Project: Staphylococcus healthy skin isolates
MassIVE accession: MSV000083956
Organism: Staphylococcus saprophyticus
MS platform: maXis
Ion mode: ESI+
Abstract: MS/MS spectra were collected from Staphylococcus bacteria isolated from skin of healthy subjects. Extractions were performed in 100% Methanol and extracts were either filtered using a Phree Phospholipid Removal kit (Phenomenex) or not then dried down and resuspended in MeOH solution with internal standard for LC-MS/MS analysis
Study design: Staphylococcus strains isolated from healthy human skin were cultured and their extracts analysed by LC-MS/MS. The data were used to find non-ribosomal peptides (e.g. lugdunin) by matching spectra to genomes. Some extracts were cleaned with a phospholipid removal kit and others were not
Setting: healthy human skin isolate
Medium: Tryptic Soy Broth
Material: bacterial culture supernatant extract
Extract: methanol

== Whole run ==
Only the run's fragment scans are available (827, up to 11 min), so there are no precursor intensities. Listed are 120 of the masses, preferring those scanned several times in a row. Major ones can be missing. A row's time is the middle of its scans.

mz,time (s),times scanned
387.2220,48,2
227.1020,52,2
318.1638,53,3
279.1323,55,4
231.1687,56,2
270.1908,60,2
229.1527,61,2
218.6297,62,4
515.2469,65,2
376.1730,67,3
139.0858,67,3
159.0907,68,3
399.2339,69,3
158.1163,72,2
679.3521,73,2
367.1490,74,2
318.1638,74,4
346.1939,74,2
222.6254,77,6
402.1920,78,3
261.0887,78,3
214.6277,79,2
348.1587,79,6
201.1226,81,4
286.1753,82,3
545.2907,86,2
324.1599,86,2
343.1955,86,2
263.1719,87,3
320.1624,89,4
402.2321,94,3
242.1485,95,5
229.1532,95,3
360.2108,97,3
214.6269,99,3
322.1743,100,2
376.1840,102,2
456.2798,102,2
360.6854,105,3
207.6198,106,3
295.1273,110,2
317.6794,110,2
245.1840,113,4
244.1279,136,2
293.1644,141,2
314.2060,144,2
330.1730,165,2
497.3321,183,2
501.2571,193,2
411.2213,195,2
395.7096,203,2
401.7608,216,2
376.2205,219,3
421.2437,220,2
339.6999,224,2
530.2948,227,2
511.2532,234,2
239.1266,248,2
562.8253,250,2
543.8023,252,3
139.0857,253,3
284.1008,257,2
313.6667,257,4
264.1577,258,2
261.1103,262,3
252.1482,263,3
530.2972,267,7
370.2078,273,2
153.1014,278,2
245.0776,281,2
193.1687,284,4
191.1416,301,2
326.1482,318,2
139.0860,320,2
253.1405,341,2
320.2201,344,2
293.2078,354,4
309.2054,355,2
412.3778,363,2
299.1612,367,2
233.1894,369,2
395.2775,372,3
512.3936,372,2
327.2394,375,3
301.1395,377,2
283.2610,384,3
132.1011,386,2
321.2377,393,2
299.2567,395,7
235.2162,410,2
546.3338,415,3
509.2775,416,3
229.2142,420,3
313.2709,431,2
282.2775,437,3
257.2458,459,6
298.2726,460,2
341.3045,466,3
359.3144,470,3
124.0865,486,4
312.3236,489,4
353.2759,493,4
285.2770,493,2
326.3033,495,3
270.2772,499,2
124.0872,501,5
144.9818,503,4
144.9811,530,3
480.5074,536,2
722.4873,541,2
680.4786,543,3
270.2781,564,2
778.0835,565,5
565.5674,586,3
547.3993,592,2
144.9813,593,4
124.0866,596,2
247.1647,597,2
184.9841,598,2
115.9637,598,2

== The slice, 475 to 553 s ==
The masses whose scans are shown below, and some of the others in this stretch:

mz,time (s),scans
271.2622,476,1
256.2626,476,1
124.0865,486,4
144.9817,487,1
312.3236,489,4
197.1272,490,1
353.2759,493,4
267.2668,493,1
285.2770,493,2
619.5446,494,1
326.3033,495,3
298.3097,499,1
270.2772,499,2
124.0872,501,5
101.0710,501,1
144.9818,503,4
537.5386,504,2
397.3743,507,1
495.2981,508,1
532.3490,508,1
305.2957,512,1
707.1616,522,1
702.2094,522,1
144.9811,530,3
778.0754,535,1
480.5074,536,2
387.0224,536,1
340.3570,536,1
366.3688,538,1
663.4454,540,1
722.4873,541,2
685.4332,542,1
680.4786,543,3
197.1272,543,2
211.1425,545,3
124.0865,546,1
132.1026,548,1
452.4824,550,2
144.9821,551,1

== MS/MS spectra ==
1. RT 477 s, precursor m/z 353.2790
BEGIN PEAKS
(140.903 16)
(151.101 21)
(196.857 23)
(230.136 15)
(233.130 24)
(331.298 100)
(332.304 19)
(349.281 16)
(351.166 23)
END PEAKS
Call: Best ion formula, uncertain: C20H37N2O3+. Some main peaks are unassigned, so the spectrum may be mixed.

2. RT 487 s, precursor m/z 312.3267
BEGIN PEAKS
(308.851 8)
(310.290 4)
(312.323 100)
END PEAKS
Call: Best ion formula, uncertain: C20H42NO+. This scan alone may not settle the call.

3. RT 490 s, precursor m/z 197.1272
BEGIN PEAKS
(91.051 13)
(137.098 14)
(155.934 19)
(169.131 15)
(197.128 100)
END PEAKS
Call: Best ion formula, uncertain: C10H17N2O2+. This scan alone may not settle the call.

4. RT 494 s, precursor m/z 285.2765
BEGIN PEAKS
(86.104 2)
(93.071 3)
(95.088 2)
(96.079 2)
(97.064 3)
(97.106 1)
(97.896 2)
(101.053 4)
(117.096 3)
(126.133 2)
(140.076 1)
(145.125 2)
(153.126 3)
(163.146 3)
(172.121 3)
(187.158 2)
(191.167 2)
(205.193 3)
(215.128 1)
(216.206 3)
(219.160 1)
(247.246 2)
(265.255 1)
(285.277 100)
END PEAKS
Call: Best ion formula, uncertain: C18H37O2+. This scan alone may not settle the call.

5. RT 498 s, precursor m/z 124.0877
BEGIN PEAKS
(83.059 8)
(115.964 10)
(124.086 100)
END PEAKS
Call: Best ion formula, uncertain: C6H10N3+.

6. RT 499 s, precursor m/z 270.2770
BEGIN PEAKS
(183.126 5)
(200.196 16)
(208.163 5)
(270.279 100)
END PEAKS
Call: Best ion formula, uncertain: C17H36NO+. This scan alone may not settle the call.

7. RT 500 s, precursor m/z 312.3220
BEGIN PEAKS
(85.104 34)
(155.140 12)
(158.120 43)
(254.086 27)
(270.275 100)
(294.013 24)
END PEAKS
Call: Best ion formula, uncertain: C20H42NO+. This scan alone may not settle the call.

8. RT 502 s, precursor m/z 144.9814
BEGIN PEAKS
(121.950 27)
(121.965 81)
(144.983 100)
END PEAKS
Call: Best ion formula, uncertain: C5H2N2NaS+. This scan alone may not settle the call.

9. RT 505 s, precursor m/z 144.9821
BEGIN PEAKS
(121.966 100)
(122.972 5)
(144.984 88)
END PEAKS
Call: Best ion formula, uncertain: C5H2N2NaS+. This scan alone may not settle the call.

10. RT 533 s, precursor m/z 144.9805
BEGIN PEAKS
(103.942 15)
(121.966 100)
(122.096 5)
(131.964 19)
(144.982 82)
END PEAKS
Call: Reads as inorganic or metal-containing ion. This scan alone may not settle the call.

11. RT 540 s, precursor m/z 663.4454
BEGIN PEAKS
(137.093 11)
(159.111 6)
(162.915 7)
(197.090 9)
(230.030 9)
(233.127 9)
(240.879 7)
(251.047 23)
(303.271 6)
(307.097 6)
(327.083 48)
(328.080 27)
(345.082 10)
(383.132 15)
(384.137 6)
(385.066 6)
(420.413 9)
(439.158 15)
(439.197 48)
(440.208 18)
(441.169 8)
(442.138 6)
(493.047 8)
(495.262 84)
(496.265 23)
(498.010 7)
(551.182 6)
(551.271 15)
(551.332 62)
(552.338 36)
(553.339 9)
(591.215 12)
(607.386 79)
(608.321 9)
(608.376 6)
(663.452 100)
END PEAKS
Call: [M+H]+ of C42H63O4P; a weak lead is Tris(2,4-di-tert-butylphenyl)phosphate, CC(C)(C)c1ccc(OP(=O)(Oc2ccc(C(C)(C)C)cc2C(C)(C)C)Oc2ccc(C(C)(C)C)cc2C(C)(C)C)c(C(C)(C)C)c1 or something close to it.
Peak formulas, by exact mass:
- m/z 303.271 C21H35O+
- m/z 495.262 C30H40O4P+
- m/z 551.332 C34H48O4P+
- m/z 607.386 C38H56O4P+
- m/z 663.452 C42H64O4P+ (precursor)
Possible structures for C42H63O4P [M+H]+ (probability):
- Tris(2,4-di-tert-butylphenyl)phosphate, CC(C)(C)c1ccc(OP(=O)(Oc2ccc(C(C)(C)C)cc2C(C)(C)C)Oc2ccc(C(C)(C)C)cc2C(C)(C)C)c(C(C)(C)C)c1, p=43%
- something else, p=57%

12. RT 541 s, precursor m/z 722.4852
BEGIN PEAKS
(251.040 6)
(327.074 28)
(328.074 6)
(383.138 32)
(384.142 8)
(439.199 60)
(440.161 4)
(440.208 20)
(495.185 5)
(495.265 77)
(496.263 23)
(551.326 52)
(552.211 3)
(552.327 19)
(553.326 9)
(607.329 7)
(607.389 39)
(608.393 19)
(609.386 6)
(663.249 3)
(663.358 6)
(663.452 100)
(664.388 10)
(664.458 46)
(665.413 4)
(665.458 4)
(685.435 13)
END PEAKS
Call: Best ion formula, uncertain: C44H69NO5P+.
Peak formulas, by exact mass:
- m/z 327.074 C18H16O4P+
- m/z 439.199 C26H32O4P+
- m/z 495.265 C30H40O4P+
- m/z 496.263 C29H39NO4P+
- m/z 551.326 C34H48O4P+
- m/z 607.389 C38H56O4P+
- m/z 663.452 C42H64O4P+

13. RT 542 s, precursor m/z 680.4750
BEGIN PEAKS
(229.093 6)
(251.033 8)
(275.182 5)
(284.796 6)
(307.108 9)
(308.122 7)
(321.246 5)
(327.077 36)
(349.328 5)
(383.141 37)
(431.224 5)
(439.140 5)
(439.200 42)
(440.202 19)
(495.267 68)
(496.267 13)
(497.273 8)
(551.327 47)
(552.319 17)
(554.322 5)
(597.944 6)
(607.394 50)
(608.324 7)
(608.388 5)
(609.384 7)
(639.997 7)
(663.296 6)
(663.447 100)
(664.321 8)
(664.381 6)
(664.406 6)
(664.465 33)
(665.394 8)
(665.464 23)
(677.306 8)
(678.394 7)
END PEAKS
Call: Likely Tris(2,4-di-tert-butylphenyl)phosphate, CC(C)(C)c1ccc(OP(=O)(Oc2ccc(C(C)(C)C)cc2C(C)(C)C)Oc2ccc(C(C)(C)C)cc2C(C)(C)C)c(C(C)(C)C)c1 (C42H63O4P, [M+NH4]+).
Peak formulas, by exact mass:
- m/z 275.182 C21H23+
- m/z 383.141 C22H24O4P+
- m/z 439.200 C26H32O4P+
- m/z 495.267 C30H40O4P+
- m/z 551.327 C34H48O4P+
- m/z 552.319 C33H47NO4P+
- m/z 607.394 C38H56O4P+
- m/z 608.388 C37H55NO4P+
- m/z 663.447 C42H64O4P+
Possible structures for C42H63O4P [M+NH4]+ (probability):
- Tris(2,4-di-tert-butylphenyl)phosphate, CC(C)(C)c1ccc(OP(=O)(Oc2ccc(C(C)(C)C)cc2C(C)(C)C)Oc2ccc(C(C)(C)C)cc2C(C)(C)C)c(C(C)(C)C)c1, p=79%
- something else, p=21%

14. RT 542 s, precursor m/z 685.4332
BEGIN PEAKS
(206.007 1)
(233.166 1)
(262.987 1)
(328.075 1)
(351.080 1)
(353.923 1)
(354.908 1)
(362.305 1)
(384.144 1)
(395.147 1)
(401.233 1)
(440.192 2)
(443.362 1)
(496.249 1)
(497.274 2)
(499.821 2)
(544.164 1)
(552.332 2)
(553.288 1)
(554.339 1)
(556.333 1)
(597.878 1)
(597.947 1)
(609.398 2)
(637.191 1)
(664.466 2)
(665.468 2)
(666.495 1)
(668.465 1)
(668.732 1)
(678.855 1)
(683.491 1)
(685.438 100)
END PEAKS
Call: Elutes with scan 13, and together they fit one molecule, C42H63O4P, as [M+NH4]+ there and [M+Na]+ here. That would make the ion C42H63NaO4P+.

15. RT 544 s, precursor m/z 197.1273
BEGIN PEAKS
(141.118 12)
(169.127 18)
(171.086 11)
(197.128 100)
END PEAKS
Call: The ion is C10H17N2O2+. This scan alone may not settle the call.

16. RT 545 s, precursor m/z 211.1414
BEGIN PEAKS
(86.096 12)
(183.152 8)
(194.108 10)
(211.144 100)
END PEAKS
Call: The ion is C11H19N2O2+. This scan alone may not settle the call.

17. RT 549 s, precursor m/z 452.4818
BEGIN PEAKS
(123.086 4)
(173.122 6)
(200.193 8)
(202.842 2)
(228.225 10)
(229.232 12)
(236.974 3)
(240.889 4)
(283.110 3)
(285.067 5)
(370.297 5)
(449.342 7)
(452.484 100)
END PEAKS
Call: Best ion formula, uncertain: C30H62NO+. This scan alone may not settle the call.

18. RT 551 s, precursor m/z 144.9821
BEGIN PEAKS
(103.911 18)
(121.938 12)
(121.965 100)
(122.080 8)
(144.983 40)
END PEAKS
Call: Best ion formula, uncertain: C5H2N2NaS+. This scan alone may not settle the call. Some main peaks are unassigned, so the spectrum may be mixed.

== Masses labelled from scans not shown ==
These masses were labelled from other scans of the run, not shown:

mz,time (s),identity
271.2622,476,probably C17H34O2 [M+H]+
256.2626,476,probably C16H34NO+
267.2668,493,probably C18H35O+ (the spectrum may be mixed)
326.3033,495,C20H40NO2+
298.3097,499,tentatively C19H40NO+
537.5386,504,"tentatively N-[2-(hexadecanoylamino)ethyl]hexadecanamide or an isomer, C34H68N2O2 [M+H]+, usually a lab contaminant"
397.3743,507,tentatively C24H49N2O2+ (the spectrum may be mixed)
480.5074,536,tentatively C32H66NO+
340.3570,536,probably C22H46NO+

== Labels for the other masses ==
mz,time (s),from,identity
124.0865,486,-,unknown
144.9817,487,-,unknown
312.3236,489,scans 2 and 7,tentatively C20H42NO+
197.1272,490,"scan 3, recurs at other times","tentatively C10H17N2O2+ (perhaps background, or a peak's tail)"
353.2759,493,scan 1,tentatively C20H37N2O3+ (the spectrum may be mixed)
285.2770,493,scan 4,tentatively C18H37O2+
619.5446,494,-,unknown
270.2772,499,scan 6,tentatively C17H36NO+
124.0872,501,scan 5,tentatively C6H10N3+
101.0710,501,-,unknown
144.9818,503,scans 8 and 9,tentatively C5H2N2NaS+
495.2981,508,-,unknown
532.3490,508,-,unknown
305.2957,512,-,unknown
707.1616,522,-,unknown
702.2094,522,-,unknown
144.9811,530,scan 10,probably an inorganic or metal-containing ion
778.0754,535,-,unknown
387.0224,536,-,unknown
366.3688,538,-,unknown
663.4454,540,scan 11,"tentatively Tris(2,4-di-tert-butylphenyl)phosphate or an isomer, C42H63O4P [M+H]+, usually a lab contaminant"
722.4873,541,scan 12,tentatively C44H69NO5P+
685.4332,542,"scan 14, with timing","probably [M+Na]+ of the molecule that gives 680.4786 (likely Tris(2,4-di-tert-butylphenyl)phosphate), usually a lab contaminant"
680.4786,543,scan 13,"likely Tris(2,4-di-tert-butylphenyl)phosphate, C42H63O4P [M+NH4]+, usually a lab contaminant"
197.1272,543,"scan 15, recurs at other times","probably C10H17N2O2+ (perhaps background, or a peak's tail)"
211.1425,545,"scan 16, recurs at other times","probably C11H19N2O2+ (perhaps background, or a peak's tail)"
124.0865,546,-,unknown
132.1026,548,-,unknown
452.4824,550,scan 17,tentatively C30H62NO+
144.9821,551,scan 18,tentatively C5H2N2NaS+ (the spectrum may be mixed)

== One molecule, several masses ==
- At 543 s, 2 masses probably come from one molecule, likely Tris(2,4-di-tert-butylphenyl)phosphate (C42H63O4P), usually a lab contaminant: 680.4786 [M+NH4]+ and 685.4332 [M+Na]+.